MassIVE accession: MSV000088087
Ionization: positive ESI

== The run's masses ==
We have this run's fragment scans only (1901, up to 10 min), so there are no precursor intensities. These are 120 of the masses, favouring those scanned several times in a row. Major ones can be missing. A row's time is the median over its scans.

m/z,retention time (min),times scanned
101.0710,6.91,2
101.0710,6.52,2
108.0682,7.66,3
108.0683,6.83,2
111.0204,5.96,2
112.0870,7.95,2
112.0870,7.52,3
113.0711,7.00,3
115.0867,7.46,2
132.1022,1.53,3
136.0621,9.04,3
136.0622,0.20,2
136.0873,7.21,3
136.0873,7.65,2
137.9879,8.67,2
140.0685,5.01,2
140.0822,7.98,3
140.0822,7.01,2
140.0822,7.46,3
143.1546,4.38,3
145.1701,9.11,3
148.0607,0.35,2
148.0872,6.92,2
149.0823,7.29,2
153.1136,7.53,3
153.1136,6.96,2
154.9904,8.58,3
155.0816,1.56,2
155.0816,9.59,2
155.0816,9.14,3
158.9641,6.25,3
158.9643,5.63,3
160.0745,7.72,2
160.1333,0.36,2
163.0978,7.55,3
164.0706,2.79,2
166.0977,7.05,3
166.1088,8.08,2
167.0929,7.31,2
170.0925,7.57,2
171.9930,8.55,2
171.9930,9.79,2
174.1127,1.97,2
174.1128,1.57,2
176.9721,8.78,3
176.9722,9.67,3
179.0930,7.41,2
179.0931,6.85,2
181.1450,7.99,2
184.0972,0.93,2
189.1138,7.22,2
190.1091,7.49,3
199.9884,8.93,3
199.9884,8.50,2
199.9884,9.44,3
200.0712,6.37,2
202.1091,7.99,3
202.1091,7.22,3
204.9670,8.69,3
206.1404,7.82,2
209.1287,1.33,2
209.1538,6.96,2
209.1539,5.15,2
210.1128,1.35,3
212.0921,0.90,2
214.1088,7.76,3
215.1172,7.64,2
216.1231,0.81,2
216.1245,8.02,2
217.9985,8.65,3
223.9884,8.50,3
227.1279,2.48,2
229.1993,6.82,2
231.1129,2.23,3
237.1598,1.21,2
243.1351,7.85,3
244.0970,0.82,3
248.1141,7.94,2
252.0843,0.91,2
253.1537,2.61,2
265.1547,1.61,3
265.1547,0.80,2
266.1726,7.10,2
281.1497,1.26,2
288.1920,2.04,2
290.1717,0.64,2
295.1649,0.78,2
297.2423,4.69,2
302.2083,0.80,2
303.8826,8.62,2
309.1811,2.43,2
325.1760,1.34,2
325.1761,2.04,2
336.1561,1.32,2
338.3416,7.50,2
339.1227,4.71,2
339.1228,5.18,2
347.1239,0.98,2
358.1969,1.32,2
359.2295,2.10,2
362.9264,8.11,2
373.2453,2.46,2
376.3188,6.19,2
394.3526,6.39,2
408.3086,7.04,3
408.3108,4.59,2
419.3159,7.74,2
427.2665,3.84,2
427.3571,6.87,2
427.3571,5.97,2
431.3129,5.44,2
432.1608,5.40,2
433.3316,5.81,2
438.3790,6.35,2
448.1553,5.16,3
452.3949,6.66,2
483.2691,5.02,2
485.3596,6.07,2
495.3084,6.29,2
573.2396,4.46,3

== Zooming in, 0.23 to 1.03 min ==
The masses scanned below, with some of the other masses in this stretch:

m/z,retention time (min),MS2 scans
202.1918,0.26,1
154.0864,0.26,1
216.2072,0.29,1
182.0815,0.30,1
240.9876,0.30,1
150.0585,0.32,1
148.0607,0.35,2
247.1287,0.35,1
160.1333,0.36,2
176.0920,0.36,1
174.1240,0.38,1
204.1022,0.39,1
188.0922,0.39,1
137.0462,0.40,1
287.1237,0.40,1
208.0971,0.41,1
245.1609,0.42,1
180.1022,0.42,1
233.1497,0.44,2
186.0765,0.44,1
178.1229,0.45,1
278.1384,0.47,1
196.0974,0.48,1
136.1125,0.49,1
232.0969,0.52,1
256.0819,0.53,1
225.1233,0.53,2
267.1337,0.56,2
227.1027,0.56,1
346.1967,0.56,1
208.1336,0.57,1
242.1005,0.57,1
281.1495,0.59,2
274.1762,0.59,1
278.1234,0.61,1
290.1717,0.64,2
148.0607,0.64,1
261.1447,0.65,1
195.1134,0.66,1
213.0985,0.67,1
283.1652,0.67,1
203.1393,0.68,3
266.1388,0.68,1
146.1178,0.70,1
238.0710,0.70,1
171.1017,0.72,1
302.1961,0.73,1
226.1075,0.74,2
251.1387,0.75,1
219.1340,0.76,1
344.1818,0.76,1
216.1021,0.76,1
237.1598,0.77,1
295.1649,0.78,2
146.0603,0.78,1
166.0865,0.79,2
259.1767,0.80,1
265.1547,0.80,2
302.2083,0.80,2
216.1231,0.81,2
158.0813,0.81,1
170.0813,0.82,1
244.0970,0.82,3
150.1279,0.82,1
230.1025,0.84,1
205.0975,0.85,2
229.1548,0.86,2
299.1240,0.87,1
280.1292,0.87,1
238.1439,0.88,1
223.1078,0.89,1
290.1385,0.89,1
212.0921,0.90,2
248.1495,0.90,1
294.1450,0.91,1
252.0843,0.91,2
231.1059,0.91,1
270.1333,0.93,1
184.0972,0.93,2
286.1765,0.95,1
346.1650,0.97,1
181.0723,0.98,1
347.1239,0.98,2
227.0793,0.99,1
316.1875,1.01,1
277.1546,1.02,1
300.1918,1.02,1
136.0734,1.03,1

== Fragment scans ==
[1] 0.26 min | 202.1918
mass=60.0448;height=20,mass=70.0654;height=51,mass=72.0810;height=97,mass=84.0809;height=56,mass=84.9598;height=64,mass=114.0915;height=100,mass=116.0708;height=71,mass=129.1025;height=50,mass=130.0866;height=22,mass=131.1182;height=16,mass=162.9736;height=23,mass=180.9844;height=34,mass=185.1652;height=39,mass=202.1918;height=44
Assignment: C10H24N3O+; most likely C10H23N3O as [M+H]+. No structure assigned.
Peaks: 60.0448 C2H6NO+; 70.0654 C4H8N+; 72.0810 C4H10N+; 84.0809 C5H10N+; 114.0915 C6H12NO+ (C4H12N2 lost); 129.1025 C6H13N2O+ (C4H11N lost); 131.1182 C6H15N2O+ (C4H9N lost); 185.1652 C10H21N2O+ (NH3 lost); 202.1918 precursor
Ranked candidates for C10H23N3O [M+H]+: 0.19 N-[4-(4-aminobutylamino)butyl]acetamide, CC(=O)NCCCCNCCCCN; 0.09 N-[3-(4-aminobutylamino)propyl]propanamide, CCC(=O)NCCCNCCCCN (in silico); 0.72 not listed

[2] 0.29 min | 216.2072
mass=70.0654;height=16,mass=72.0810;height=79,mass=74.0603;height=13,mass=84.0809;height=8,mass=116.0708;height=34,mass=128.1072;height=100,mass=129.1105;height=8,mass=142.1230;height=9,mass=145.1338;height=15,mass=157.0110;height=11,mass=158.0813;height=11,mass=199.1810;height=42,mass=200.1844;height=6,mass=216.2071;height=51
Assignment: C11H26N3O+; most likely C11H25N3O as [M+H]+. No structure assigned. Class: Carboximidic acids and derivatives.
Peaks: 70.0654 C4H8N+; 72.0810 C4H10N+; 74.0603 C3H8NO+; 84.0809 C5H10N+; 128.1072 C7H14NO+ (C4H12N2 lost); 142.1230 C8H16NO+ (C3H10N2 lost); 145.1338 C7H17N2O+ (C4H9N lost); 199.1810 C11H23N2O+ (NH3 lost); 216.2071 precursor
Ranked candidates for C11H25N3O [M+H]+: 0.11 CCCC(=O)NCCCNCCCCN (in silico); 0.04 N-[3-(4-aminobutylamino)propyl]-2-methylpropanamide, CC(C)C(=O)NCCCNCCCCN (in silico); 0.85 not listed

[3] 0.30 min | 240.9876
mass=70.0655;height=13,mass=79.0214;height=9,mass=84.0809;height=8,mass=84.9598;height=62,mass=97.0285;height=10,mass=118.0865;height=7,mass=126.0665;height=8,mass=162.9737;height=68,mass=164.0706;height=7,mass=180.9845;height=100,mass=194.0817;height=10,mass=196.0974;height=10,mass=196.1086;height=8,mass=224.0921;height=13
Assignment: No confident formula. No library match.

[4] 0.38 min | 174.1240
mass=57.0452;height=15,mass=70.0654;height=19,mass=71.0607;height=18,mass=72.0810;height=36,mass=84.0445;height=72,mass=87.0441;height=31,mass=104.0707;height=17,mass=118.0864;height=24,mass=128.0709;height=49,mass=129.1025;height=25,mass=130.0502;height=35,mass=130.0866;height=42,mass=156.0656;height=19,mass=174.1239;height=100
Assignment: C7H16N3O2+; most likely C7H15N3O2 as [M+H]+. No structure assigned.
Peaks: 57.0452 C2H5N2+; 70.0654 C4H8N+; 71.0607 C3H7N2+; 72.0810 C4H10N+; 84.0445 C4H6NO+ (C3H10N2O lost); 87.0441 C4H7O2+ (C3H9N3 lost); 104.0707 C4H10NO2+ (C3H6N2 lost); 118.0864 C5H12NO2+ (C2H4N2 lost); 128.0709 C6H10NO2+ (CH6N2 lost); 129.1025 C6H13N2O+ (CH3NO lost); 130.0866 C6H12NO2+ (CH4N2 lost); 174.1239 precursor
Ranked candidates for C7H15N3O2 [M+H]+: 0.21 CN=C(NC)NCCCC(=O)O (in silico); 0.79 not listed

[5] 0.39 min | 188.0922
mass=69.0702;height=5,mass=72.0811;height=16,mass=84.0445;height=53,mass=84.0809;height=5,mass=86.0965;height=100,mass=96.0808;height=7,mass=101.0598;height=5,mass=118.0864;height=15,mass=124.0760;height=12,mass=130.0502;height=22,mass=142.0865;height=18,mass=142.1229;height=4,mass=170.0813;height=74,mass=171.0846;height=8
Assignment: Ion formula C8H14NO4+; adduct and structure open.
Peaks: 69.0702 C5H9+; 72.0811 C4H10N+; 84.0445 C4H6NO+; 84.0809 C5H10N+; 86.0965 C5H12N+; 96.0808 C6H10N+ (C2H4O4 lost); 101.0598 C5H9O2+ (C3H5NO2 lost); 118.0864 C5H12NO2+ (C3H2O2 lost); 124.0760 C7H10NO+ (CH2O2 + H2O lost); 130.0502 C5H8NO3+ (C3H6O lost); 142.0865 C7H12NO2+ (CH2O2 lost); 170.0813 C8H12NO3+ (H2O lost)

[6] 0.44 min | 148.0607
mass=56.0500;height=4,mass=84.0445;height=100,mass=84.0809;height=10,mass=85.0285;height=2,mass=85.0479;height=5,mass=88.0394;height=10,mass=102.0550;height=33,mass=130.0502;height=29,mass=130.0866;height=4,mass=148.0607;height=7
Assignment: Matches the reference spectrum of glutamic acid. Formula C5H9NO4, ion [M+H]+, structure NC(CCC(=O)O)C(=O)O.
Peaks: 56.0500 C3H6N+ (C2H4O4 lost); 84.0445 C4H6NO+ (CH2O2 + H2O lost); 85.0285 C4H5O2+ (CH5NO2 lost); 102.0550 C4H8NO2+ (CH2O2 lost); 130.0502 C5H8NO3+ (H2O lost); 148.0607 precursor

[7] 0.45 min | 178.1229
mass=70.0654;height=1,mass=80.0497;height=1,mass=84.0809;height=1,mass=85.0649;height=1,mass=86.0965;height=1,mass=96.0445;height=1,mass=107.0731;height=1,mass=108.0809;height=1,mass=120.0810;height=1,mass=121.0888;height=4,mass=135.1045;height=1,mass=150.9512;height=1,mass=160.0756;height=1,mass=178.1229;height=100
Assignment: Ion formula C11H16NO+; adduct and structure open.
Peaks: 70.0654 C4H8N+; 80.0497 C5H6N+ (C6H10O lost); 84.0809 C5H10N+ (C6H6O lost); 85.0649 C5H9O+ (C6H7N lost); 86.0965 C5H12N+ (C6H4O lost); 96.0445 C5H6NO+ (C6H10 lost); 107.0731 C7H9N+•; 108.0809 C7H10N+ (C4H6O lost); 120.0810 C8H10N+ (C3H6O lost); 121.0888 C8H11N+•; 135.1045 C9H13N+•; 178.1229 precursor

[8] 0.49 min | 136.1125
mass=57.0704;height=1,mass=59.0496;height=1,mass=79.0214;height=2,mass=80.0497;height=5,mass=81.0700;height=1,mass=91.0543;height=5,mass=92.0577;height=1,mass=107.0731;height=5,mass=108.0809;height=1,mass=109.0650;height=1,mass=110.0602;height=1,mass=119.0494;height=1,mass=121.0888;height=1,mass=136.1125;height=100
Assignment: Ion formula C9H14N+; adduct and structure open.
Peaks: 57.0704 C4H9+ (C5H5N lost); 80.0497 C5H6N+ (C4H8 lost); 81.0700 C6H9+ (C3H5N lost); 91.0543 C7H7+ (C2H7N lost); 107.0731 C7H9N+•; 108.0809 C7H10N+ (C2H4 lost); 121.0888 C8H11N+•; 136.1125 precursor

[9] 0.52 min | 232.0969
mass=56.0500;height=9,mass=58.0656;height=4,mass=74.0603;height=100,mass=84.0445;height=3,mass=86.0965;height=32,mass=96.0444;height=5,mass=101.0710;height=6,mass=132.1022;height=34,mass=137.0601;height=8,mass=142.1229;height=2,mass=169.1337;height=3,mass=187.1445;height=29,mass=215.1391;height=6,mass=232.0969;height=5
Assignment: Small ions: 137.0601 C8H9O2+, 101.0710 C4H9N2O+, 74.0603 C3H8NO+, 56.0500 C3H6N+. No confident formula. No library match.

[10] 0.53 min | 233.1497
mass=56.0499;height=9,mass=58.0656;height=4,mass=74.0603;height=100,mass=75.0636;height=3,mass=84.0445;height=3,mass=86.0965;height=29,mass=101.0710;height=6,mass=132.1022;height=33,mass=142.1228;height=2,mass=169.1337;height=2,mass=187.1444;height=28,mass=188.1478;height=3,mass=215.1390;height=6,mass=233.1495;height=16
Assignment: Ion formula C10H21N2O4+; adduct and structure open. Class: Carboxylic acids and derivatives.
Peaks: 56.0499 C3H6N+; 74.0603 C3H8NO+; 86.0965 C5H12N+; 101.0710 C4H9N2O+; 132.1022 C6H14NO2+; 187.1444 C9H19N2O2+ (CH2O2 lost); 215.1390 C10H19N2O3+ (H2O lost); 233.1495 precursor

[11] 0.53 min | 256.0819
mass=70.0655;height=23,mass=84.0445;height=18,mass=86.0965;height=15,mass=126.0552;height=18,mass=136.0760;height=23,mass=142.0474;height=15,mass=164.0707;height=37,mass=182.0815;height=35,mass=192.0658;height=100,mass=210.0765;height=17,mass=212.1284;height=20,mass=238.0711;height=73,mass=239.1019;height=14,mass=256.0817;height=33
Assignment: C11H14NO6+; most likely C11H13NO6 as [M+H]+. No structure assigned.
Peaks: 70.0655 C4H8N+; 84.0445 C4H6NO+; 126.0552 C6H8NO2+; 136.0760 C8H10NO+; 164.0707 C9H10NO2+ (C2H4O4 lost); 182.0815 C9H12NO3+ (C2H2O3 lost); 192.0658 C10H10NO3+ (CH2O2 + H2O lost); 210.0765 C10H12NO4+ (CH2O2 lost); 238.0711 C11H12NO5+ (H2O lost); 256.0817 precursor
Ranked candidates for C11H13NO6 [M+H]+: 0.11 2-(3,4-dimethyl-2,5-dioxopyrrol-1-yl)pentanedioic acid, CC1=C(C)C(=O)N(C(CCC(=O)O)C(=O)O)C1=O; 0.89 not listed

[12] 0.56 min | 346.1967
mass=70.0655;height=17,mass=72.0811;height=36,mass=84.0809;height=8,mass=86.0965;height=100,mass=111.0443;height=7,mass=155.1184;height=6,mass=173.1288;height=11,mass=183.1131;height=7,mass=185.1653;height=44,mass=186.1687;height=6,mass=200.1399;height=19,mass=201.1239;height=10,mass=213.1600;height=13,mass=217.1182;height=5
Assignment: C15H28N3O6+; most likely C15H27N3O6 as [M+H]+. No structure assigned. Class: Polypeptides.
Peaks: 70.0655 C4H8N+; 72.0811 C4H10N+; 84.0809 C5H10N+; 86.0965 C5H12N+; 111.0443 C6H7O2+; 155.1184 C8H15N2O+; 173.1288 C8H17N2O2+; 183.1131 C9H15N2O2+; 185.1653 C10H21N2O+; 200.1399 C9H18N3O2+; 201.1239 C9H17N2O3+; 213.1600 C11H21N2O2+; 217.1182 C9H17N2O4+
Ranked candidates for C15H27N3O6 [M+H]+: 0.11 Val-Leu-Asp, CC(C)CC(NC(=O)C(N)C(C)C)C(=O)NC(CC(=O)O)C(=O)O; 0.05 Val-Ile-Asp, CCC(C)C(NC(=O)C(N)C(C)C)C(=O)NC(CC(=O)O)C(=O)O; 0.03 Leu-Val-Asp, CC(C)CC(N)C(=O)NC(C(=O)NC(CC(=O)O)C(=O)O)C(C)C; 0.81 not listed

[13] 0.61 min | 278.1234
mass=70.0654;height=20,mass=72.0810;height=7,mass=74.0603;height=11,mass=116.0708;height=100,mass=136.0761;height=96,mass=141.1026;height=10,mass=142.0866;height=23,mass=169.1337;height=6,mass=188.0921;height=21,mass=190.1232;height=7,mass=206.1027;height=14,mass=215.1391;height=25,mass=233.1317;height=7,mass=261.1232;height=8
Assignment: C11H20NO7+; most likely C11H19NO7 as [M+H]+. No structure assigned.
Peaks: 70.0654 C4H8N+; 72.0810 C4H10N+; 74.0603 C3H8NO+; 116.0708 C5H10NO2+; 136.0761 C8H10NO+; 142.0866 C7H12NO2+; 188.0921 C8H14NO4+ (C3H6O3 lost); 206.1027 C8H16NO5+ (C3H4O2 lost)

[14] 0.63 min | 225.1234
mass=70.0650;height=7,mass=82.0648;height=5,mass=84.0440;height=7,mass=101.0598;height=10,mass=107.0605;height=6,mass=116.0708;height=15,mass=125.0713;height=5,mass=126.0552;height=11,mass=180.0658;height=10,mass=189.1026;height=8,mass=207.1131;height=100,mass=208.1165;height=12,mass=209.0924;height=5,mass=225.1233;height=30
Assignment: Ion formula C11H17N2O3+; adduct and structure open.
Peaks: 70.0650 C4H8N+; 82.0648 C5H8N+; 84.0440 C4H6NO+; 101.0598 C5H9O2+; 107.0605 C6H7N2+; 116.0708 C5H10NO2+; 125.0713 C6H9N2O+; 126.0552 C6H8NO2+ (C5H9NO lost); 180.0658 C9H10NO3+ (C2H7N lost); 189.1026 C11H13N2O+ (2 H2O lost); 207.1131 C11H15N2O2+ (H2O lost); 209.0924 C10H13N2O3+ (CH4 lost); 225.1233 precursor

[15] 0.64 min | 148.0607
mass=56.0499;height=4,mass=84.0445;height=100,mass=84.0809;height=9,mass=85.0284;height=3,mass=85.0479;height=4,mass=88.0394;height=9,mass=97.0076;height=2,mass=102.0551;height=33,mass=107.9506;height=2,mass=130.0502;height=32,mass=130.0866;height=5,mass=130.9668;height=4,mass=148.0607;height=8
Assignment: glutamic acid, C5H9NO4, [M+H]+, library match (level 2). SMILES C(=O)(O)C(N)CCC(=O)O. Class: Carboxylic acids and derivatives.
Peaks: 56.0499 C3H6N+ (C2H4O4 lost); 84.0445 C4H6NO+ (CH2O2 + H2O lost); 85.0284 C4H5O2+ (CH5NO2 lost); 102.0551 C4H8NO2+ (CH2O2 lost); 130.0502 C5H8NO3+ (H2O lost); 148.0607 precursor

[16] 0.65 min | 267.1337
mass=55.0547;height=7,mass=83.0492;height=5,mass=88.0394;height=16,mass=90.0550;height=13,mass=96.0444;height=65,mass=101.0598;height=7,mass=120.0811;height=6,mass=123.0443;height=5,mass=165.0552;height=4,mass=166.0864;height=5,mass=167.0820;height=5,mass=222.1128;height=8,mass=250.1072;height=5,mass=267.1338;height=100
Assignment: Ion formula C13H19N2O4+; adduct and structure open. Class: Carboxylic acids and derivatives.
Peaks: 55.0547 C4H7+; 83.0492 C5H7O+; 88.0394 C3H6NO2+; 90.0550 C3H8NO2+; 96.0444 C5H6NO+; 101.0598 C5H9O2+; 120.0811 C8H10N+; 123.0443 C7H7O2+; 165.0552 C9H9O3+; 166.0864 C9H12NO2+; 167.0820 C8H11N2O2+; 222.1128 C12H16NO3+ (CH3NO lost); 250.1072 C13H16NO4+ (NH3 lost); 267.1338 precursor

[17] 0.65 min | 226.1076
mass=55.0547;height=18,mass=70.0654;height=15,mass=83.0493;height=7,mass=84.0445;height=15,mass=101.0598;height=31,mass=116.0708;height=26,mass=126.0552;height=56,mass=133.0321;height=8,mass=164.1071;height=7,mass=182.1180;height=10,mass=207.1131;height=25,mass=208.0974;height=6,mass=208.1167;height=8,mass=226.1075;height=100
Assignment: C11H16NO4+; most likely C11H15NO4 as [M+H]+. No structure assigned.
Peaks: 55.0547 C4H7+; 70.0654 C4H8N+; 83.0493 C5H7O+; 84.0445 C4H6NO+; 101.0598 C5H9O2+; 116.0708 C5H10NO2+; 126.0552 C6H8NO2+; 164.1071 C10H14NO+ (CH2O3 lost); 182.1180 C10H16NO2+ (CO2 lost); 208.0974 C11H14NO3+ (H2O lost); 226.1075 precursor

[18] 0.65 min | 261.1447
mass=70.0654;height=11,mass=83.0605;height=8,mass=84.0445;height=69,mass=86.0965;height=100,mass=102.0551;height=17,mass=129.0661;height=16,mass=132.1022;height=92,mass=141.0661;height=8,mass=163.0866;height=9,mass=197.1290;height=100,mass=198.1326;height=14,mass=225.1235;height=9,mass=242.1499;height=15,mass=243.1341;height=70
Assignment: C11H21N2O5+; most likely C11H20N2O5 as [M+H]+. No structure assigned. Class: Carboxylic acids and derivatives.
Peaks: 70.0654 C4H8N+; 83.0605 C4H7N2+; 84.0445 C4H6NO+; 86.0965 C5H12N+; 102.0551 C4H8NO2+; 129.0661 C5H9N2O2+; 132.1022 C6H14NO2+; 141.0661 C6H9N2O2+; 163.0866 C9H11N2O+; 197.1290 C10H17N2O2+ (CH2O2 + H2O lost); 225.1235 C11H17N2O3+ (2 H2O lost); 243.1341 C11H19N2O4+ (H2O lost)
Ranked candidates for C11H20N2O5 [M+H]+: 0.43 glutamylisoleucine, CCC(C)C(NC(=O)C(N)CCC(=O)O)C(=O)O; 0.03 Glu-Leu, CC(C)CC(NC(=O)C(N)CCC(=O)O)C(=O)O; 0.03 gamma-Glu-Ile, CCC(C)C(NC(=O)CCC(N)C(=O)O)C(=O)O; 0.51 not listed

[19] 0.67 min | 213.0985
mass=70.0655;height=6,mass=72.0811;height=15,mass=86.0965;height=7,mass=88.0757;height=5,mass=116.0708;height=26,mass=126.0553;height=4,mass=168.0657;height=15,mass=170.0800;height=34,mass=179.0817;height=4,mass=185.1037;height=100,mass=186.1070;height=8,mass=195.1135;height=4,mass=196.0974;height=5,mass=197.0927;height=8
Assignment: C8H13N4O3+; most likely C8H12N4O3 as [M+H]+. No structure assigned.
Peaks: 70.0655 C4H8N+; 72.0811 C4H10N+; 86.0965 C5H12N+; 88.0757 C4H10NO+; 116.0708 C5H10NO2+ (C3H3N3O lost); 126.0553 C6H8NO2+ (C2H5N3O lost); 170.0800 C6H10N4O2+•; 185.1037 C7H13N4O2+ (CO lost)
Ranked candidates for C8H12N4O3 [M+H]+: 0.48 CN(C=O)c1c(N)n(C)c(=O)n(C)c1=O; 0.52 not listed

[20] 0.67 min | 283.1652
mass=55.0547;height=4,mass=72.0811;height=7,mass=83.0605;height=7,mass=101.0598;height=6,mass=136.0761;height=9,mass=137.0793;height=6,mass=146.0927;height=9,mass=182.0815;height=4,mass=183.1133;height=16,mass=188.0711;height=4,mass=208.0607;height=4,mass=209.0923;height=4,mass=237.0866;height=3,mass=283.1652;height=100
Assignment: Ion formula probably C14H23N2O4+.
Peaks: 55.0547 C4H7+; 72.0811 C4H10N+; 83.0605 C4H7N2+; 101.0598 C5H9O2+; 136.0761 C8H10NO+; 182.0815 C9H12NO3+; 183.1133 C9H15N2O2+; 188.0711 C11H10NO2+; 209.0923 C10H13N2O3+ (C4H10O lost); 283.1652 precursor

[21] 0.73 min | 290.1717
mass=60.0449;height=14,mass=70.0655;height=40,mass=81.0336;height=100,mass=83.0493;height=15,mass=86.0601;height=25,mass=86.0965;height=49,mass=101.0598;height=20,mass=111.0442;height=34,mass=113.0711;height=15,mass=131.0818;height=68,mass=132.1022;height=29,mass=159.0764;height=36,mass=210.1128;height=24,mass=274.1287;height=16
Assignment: C12H24N3O5+; most likely C12H23N3O5 as [M+H]+. No structure assigned.
Peaks: 60.0449 C2H6NO+; 70.0655 C4H8N+; 81.0336 C5H5O+; 83.0493 C5H7O+; 86.0601 C4H8NO+; 86.0965 C5H12N+; 101.0598 C5H9O2+; 111.0442 C6H7O2+; 113.0711 C5H9N2O+; 131.0818 C5H11N2O2+; 132.1022 C6H14NO2+; 159.0764 C6H11N2O3+; 210.1128 C11H16NO3+

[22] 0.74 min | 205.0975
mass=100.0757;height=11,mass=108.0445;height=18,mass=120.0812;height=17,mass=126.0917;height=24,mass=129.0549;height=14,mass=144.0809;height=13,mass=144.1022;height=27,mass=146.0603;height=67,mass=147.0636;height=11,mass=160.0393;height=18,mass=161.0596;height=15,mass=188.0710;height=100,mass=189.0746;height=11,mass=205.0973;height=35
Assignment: C11H13N2O2+; most likely C11H12N2O2 as [M+H]+. No structure assigned.
Peaks: 100.0757 C5H10NO+; 108.0445 C6H6NO+ (C5H7NO lost); 120.0812 C8H10N+ (C3H3NO2 lost); 144.0809 C10H10N+ (CH3NO2 lost); 146.0603 C9H8NO+ (C2H5NO lost); 160.0393 C9H6NO2+ (C2H7N lost); 161.0596 C10H9O2+ (CH4N2 lost); 188.0710 C11H10NO2+ (NH3 lost); 205.0973 precursor
Ranked candidates for C11H12N2O2 [M+H]+: 0.10 Tryptophan, NC(Cc1c[nH]c2ccccc12)C(=O)O; 0.08 2-(1H-indol-3-ylmethylamino)acetic acid, O=C(O)CNCc1c[nH]c2ccccc12; 0.82 not listed

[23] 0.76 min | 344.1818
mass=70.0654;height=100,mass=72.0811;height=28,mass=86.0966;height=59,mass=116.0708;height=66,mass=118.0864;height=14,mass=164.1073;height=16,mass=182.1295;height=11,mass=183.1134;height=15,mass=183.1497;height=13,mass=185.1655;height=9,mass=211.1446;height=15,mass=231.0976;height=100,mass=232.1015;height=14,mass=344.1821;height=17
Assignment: C15H26N3O6+; most likely C15H25N3O6 as [M+H]+. No structure assigned. Class: Polypeptides.
Peaks: 70.0654 C4H8N+; 72.0811 C4H10N+; 86.0966 C5H12N+; 116.0708 C5H10NO2+; 118.0864 C5H12NO2+; 164.1073 C10H14NO+; 182.1295 C9H16N3O+; 183.1134 C9H15N2O2+; 183.1497 C10H19N2O+; 185.1655 C10H21N2O+; 211.1446 C11H19N2O2+; 231.0976 C9H15N2O5+; 344.1821 precursor
Ranked candidates for C15H25N3O6 [M+H]+: 0.49 Ile-Asp-Pro, CCC(C)C(N)C(=O)NC(CC(=O)O)C(=O)N1CCCC1C(=O)O; 0.11 Leu-Asp-Pro, CC(C)CC(N)C(=O)NC(CC(=O)O)C(=O)N1CCCC1C(=O)O; 0.40 not listed

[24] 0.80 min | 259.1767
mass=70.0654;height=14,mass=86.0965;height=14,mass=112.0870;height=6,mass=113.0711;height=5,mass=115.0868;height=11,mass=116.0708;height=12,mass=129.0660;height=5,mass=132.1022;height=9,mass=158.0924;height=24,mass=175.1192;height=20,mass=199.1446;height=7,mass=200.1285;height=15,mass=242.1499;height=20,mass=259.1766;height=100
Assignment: [M+H]+ of C11H22N4O3. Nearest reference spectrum Arg-C5:0, CCCCC(=O)NC(CCCNC(=N)N)C(=O)O; the fit is partial, so an isomer is as likely.
Peaks: 70.0654 C4H8N+; 86.0965 C5H12N+; 112.0870 C5H10N3+; 113.0711 C5H9N2O+; 115.0868 C5H11N2O+; 116.0708 C5H10NO2+; 158.0924 C6H12N3O2+; 175.1192 C6H15N4O2+ (C5H8O lost); 199.1446 C10H19N2O2+ (CH4N2O lost); 200.1285 C10H18NO3+ (CH5N3 lost); 242.1499 C11H20N3O3+ (NH3 lost); 259.1766 precursor

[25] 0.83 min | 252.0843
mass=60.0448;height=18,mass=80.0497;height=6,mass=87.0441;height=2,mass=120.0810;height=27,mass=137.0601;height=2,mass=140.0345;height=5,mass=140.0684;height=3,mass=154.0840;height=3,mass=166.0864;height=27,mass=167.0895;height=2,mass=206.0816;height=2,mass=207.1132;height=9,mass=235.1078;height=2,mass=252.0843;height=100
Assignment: Ion formula C10H15NNaO5+; adduct and structure open. Class: Carboxylic acids and derivatives. Another ion of the same compound would help confirm this.
Peaks: 60.0448 C2H6NO+; 80.0497 C5H6N+; 87.0441 C4H7O2+; 120.0810 C8H10N+; 137.0601 C8H9O2+; 140.0345 C6H6NO3+; 140.0684 C5H11NNaO2+; 154.0840 C6H13NNaO2+ (C4H2O3 lost); 166.0864 C9H12NO2+ (CH3NaO3 lost); 252.0843 precursor

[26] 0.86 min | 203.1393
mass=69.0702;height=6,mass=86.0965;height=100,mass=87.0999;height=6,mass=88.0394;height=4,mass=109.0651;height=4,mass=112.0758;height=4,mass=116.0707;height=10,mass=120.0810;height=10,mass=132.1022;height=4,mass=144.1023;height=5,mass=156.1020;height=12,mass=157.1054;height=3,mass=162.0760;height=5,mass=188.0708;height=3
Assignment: C9H19N2O3+; most likely C9H18N2O3 as [M+H]+. No structure assigned. Class: Carboxylic acids and derivatives.
Peaks: 69.0702 C5H9+; 86.0965 C5H12N+; 112.0758 C6H10NO+ (C3H9NO2 lost); 116.0707 C5H10NO2+ (C4H9NO lost); 120.0810 C8H10N+; 132.1022 C6H14NO2+ (C3H5NO lost); 144.1023 C7H14NO2+ (C2H5NO lost); 156.1020 C8H14NO2+ (CH5NO lost)
Ranked candidates for C9H18N2O3 [M+H]+: 0.13 Ala-Ile, CCC(C)C(NC(=O)C(C)N)C(=O)O; 0.04 Ala-Leu, CC(C)CC(NC(=O)C(C)N)C(=O)O; 0.83 not listed

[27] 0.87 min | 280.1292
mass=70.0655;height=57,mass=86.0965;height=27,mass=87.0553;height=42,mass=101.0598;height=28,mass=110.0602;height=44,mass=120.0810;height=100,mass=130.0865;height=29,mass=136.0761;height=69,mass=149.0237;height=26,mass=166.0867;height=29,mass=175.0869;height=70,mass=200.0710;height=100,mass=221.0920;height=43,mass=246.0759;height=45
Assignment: [M+H]+ of C13H17N3O4; a weak lead is asparaginyl-phenylalanine, NC(=O)CC(N)C(=O)NC(Cc1ccccc1)C(=O)O or something close to it.
Peaks: 70.0655 C4H8N+; 86.0965 C5H12N+; 87.0553 C3H7N2O+; 101.0598 C5H9O2+; 110.0602 C6H8NO+; 120.0810 C8H10N+; 130.0865 C6H12NO2+; 136.0761 C8H10NO+; 149.0237 C8H5O3+; 166.0867 C9H12NO2+; 175.0869 C10H11N2O+; 200.0710 C12H10NO2+; 221.0920 C11H13N2O3+ (C2H5NO lost)

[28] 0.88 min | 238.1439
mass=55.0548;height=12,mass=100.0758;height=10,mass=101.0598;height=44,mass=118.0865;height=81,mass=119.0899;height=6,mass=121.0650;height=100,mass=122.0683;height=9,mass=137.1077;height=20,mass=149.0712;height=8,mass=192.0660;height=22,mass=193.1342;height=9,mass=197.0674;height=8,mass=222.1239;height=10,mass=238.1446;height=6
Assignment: C13H20NO3+; most likely C13H19NO3 as [M+H]+. No structure assigned.
Peaks: 55.0548 C4H7+; 100.0758 C5H10NO+; 101.0598 C5H9O2+; 118.0865 C5H12NO2+; 121.0650 C8H9O+; 238.1446 precursor

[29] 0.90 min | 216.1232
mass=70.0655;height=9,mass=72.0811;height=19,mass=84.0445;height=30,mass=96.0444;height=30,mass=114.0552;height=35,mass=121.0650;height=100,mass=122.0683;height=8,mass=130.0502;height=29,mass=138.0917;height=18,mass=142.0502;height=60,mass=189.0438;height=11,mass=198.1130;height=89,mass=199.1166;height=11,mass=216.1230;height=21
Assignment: C10H18NO4+; most likely C10H17NO4 as [M+H]+. No structure assigned.
Peaks: 70.0655 C4H8N+; 72.0811 C4H10N+; 84.0445 C4H6NO+; 96.0444 C5H6NO+; 114.0552 C5H8NO2+; 121.0650 C8H9O+; 130.0502 C5H8NO3+ (C5H10O lost); 138.0917 C8H12NO+ (C2H6O3 lost); 142.0502 C6H8NO3+ (C4H10O lost); 198.1130 C10H16NO3+ (H2O lost); 216.1230 precursor
Ranked candidates for C10H17NO4 [M+H]+: 0.42 CC(C)(O)CCN1C(=O)CCC1C(=O)O; 0.58 not listed

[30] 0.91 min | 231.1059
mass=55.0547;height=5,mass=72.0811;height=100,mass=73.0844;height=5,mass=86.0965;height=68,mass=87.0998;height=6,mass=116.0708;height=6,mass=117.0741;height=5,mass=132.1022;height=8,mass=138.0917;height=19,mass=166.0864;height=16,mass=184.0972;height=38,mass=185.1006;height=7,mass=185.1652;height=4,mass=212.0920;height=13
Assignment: Ion formula C10H16NO5+; adduct and structure open. What was isolated is the M+1 isotope of that ion.

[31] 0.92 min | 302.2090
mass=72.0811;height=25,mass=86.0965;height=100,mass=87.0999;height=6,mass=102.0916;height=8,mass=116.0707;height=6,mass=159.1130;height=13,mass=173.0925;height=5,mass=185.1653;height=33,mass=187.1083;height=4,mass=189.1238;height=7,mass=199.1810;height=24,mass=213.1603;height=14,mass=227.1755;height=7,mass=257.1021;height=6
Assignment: C14H28N3O4+; most likely C14H27N3O4 as [M+H]+. No structure assigned.
Peaks: 72.0811 C4H10N+; 86.0965 C5H12N+; 102.0916 C5H12NO+; 116.0707 C5H10NO2+; 159.1130 C7H15N2O2+; 173.0925 C7H13N2O3+; 185.1653 C10H21N2O+; 187.1083 C8H15N2O3+; 189.1238 C8H17N2O3+; 199.1810 C11H23N2O+; 213.1603 C11H21N2O2+ (C3H7NO2 lost); 227.1755 C12H23N2O2+ (C2H5NO2 lost)
Ranked candidates for C14H27N3O4 [M+H]+: 0.23 Ile-Val-Ala, CCC(C)C(N)C(=O)NC(C(=O)NC(C)C(=O)O)C(C)C; 0.04 Val-Ile-Ala, CCC(C)C(NC(=O)C(N)C(C)C)C(=O)NC(C)C(=O)O; 0.03 Leu-Val-Ala, CC(C)CC(N)C(=O)NC(C(=O)NC(C)C(=O)O)C(C)C; 0.70 not listed

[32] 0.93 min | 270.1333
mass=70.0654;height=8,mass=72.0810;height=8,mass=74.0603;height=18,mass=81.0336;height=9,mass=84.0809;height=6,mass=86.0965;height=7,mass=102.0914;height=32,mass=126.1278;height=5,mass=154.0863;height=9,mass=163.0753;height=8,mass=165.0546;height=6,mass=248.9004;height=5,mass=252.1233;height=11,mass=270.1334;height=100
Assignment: Ion formula C13H20NO5+; adduct and structure open.
Peaks: 70.0654 C4H8N+; 72.0810 C4H10N+; 74.0603 C3H8NO+; 81.0336 C5H5O+; 84.0809 C5H10N+; 86.0965 C5H12N+; 102.0914 C5H12NO+; 126.1278 C8H16N+; 154.0863 C8H12NO2+; 163.0753 C10H11O2+; 165.0546 C9H9O3+; 252.1233 C13H18NO4+ (H2O lost); 270.1334 precursor

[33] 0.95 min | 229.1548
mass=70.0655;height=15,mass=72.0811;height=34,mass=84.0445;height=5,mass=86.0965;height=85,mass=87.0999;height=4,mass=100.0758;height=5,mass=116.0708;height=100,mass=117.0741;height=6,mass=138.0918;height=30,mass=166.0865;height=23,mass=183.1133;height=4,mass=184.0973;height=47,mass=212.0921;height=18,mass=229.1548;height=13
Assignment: Ion formula C11H21N2O3+; adduct and structure open.
Peaks: 70.0655 C4H8N+; 72.0811 C4H10N+; 84.0445 C4H6NO+; 86.0965 C5H12N+; 100.0758 C5H10NO+; 116.0708 C5H10NO2+; 138.0918 C8H12NO+ (C3H9NO2 lost); 166.0865 C9H12NO2+; 184.0973 C9H14NO3+ (C2H7N lost); 229.1548 precursor

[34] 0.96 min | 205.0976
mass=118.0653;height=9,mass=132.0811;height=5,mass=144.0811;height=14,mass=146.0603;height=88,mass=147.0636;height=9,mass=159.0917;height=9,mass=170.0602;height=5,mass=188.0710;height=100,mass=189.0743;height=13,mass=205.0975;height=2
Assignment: Level 2: Tryptophan | C11H12N2O2 | [M+H]+ | c1ccc2c(CC(N)C(=O)O)c[nH]c2c1 The isomer O=C(O)CNCc1c[nH]c2ccccc12 fits about as well.
Peaks: 118.0653 C8H8N+ (C3H5NO2 lost); 132.0811 C9H10N+ (C2H3NO2 lost); 144.0811 C10H10N+ (CH3NO2 lost); 146.0603 C9H8NO+ (C2H5NO lost); 159.0917 C10H11N2+ (CH2O2 lost); 170.0602 C11H8NO+ (H2O + NH3 lost); 188.0710 C11H10NO2+ (NH3 lost); 205.0975 precursor

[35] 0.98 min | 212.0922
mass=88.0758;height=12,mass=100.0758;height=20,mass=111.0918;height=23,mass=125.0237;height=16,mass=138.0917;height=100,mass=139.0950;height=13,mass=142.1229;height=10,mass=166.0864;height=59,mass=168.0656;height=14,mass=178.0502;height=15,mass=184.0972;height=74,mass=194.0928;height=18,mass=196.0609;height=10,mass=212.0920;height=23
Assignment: Ion formula C10H14NO4+; adduct and structure open. Class: Carboxylic acids and derivatives.
Peaks: 88.0758 C4H10NO+; 100.0758 C5H10NO+; 125.0237 C6H5O3+ (C4H9NO lost); 138.0917 C8H12NO+ (C2H2O3 lost); 166.0864 C9H12NO2+ (CH2O2 lost); 168.0656 C8H10NO3+ (C2H4O lost); 178.0502 C9H8NO3+; 184.0972 C9H14NO3+ (CO lost); 196.0609 C9H10NO4+ (CH4 lost); 212.0920 precursor

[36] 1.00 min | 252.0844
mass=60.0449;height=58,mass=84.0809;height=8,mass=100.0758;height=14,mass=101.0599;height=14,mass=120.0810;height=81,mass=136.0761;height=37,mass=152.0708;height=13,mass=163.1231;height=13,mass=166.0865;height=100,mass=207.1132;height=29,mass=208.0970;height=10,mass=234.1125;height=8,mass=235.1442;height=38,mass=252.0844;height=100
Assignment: Ion formula C10H15NNaO5+; adduct and structure open. Class: Carboxylic acids and derivatives. Another ion of the same compound would help confirm this.
Peaks: 60.0449 C2H6NO+; 84.0809 C5H10N+; 100.0758 C5H10NO+; 101.0599 C5H9O2+; 120.0810 C8H10N+; 136.0761 C8H10NO+; 152.0708 C8H10NO2+; 166.0865 C9H12NO2+ (CH3NaO3 lost); 252.0844 precursor

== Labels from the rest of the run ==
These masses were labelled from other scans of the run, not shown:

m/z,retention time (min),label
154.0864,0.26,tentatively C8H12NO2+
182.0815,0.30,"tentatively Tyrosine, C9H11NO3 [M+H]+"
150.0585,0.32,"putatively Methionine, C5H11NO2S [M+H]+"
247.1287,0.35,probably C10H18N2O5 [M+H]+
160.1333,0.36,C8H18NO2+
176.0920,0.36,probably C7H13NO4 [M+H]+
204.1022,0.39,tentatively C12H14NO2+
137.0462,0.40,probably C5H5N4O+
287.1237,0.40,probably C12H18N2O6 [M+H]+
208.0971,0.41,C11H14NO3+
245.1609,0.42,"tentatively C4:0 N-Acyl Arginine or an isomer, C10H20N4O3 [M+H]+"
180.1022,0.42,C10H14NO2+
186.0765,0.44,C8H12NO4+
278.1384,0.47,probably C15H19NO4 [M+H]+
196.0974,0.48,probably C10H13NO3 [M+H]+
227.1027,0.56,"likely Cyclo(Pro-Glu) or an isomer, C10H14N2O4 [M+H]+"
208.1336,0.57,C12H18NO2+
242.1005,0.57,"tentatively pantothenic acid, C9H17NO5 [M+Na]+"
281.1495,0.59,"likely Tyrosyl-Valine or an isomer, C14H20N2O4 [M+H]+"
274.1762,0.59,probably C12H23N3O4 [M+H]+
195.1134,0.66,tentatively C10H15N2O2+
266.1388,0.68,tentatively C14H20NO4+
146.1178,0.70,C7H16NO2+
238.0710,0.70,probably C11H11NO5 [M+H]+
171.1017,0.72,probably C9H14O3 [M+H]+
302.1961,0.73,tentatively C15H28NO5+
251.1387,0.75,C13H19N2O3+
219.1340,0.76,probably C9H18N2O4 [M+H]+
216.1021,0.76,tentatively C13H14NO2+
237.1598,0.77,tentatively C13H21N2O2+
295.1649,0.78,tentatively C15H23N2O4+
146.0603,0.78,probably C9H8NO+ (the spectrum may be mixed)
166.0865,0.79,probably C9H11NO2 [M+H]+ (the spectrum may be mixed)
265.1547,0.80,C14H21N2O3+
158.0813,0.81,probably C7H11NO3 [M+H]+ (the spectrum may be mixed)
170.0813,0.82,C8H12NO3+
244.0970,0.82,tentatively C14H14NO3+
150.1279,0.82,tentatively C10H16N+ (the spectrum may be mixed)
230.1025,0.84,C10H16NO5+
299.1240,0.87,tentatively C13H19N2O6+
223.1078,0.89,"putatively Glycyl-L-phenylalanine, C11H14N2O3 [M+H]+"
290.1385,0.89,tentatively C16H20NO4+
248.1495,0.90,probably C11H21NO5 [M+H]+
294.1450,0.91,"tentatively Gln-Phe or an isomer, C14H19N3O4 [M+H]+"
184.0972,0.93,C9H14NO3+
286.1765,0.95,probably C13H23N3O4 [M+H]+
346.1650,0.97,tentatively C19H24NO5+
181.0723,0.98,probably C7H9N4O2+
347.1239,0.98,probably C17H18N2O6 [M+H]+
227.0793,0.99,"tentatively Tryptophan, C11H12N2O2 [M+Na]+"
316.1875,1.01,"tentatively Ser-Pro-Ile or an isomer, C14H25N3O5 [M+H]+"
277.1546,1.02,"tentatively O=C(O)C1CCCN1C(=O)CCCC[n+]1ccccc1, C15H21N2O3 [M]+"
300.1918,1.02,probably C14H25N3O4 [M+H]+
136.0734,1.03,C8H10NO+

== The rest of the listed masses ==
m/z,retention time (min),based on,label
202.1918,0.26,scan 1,probably C10H23N3O [M+H]+
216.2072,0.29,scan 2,probably C11H25N3O [M+H]+
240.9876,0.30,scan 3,not assigned
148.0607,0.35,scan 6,"putatively glutamic acid, C5H9NO4 [M+H]+"
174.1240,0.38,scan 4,probably C7H15N3O2 [M+H]+
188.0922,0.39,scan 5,C8H14NO4+
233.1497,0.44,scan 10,C10H21N2O4+
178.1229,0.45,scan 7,C11H16NO+
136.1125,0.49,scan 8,C9H14N+
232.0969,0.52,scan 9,not assigned
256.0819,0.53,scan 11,probably C11H13NO6 [M+H]+
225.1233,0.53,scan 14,C11H17N2O3+
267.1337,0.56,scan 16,C13H19N2O4+
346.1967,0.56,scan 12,probably C15H27N3O6 [M+H]+
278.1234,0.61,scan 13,probably C11H19NO7 [M+H]+
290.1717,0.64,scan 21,probably C12H23N3O5 [M+H]+
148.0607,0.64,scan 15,"putatively glutamic acid, C5H9NO4 [M+H]+"
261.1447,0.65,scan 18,probably C11H20N2O5 [M+H]+
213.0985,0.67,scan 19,probably C8H12N4O3 [M+H]+
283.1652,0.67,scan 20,tentatively C14H23N2O4+
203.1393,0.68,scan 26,probably C9H18N2O3 [M+H]+
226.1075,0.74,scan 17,probably C11H15NO4 [M+H]+
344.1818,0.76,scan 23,probably C15H25N3O6 [M+H]+
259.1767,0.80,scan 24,"tentatively Arg-C5:0 or an isomer, C11H22N4O3 [M+H]+"
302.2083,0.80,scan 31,probably C14H27N3O4 [M+H]+
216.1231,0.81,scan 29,probably C10H17NO4 [M+H]+
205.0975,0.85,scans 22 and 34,"putatively Tryptophan or an isomer, C11H12N2O2 [M+H]+"
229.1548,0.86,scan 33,C11H21N2O3+
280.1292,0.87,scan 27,"tentatively asparaginyl-phenylalanine or an isomer, C13H17N3O4 [M+H]+"
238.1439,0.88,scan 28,probably C13H19NO3 [M+H]+
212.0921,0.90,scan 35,C10H14NO4+
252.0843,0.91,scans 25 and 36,probably C10H15NNaO5+
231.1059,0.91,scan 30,perhaps an isotope peak of C10H16NO5+
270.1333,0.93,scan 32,C13H20NO5+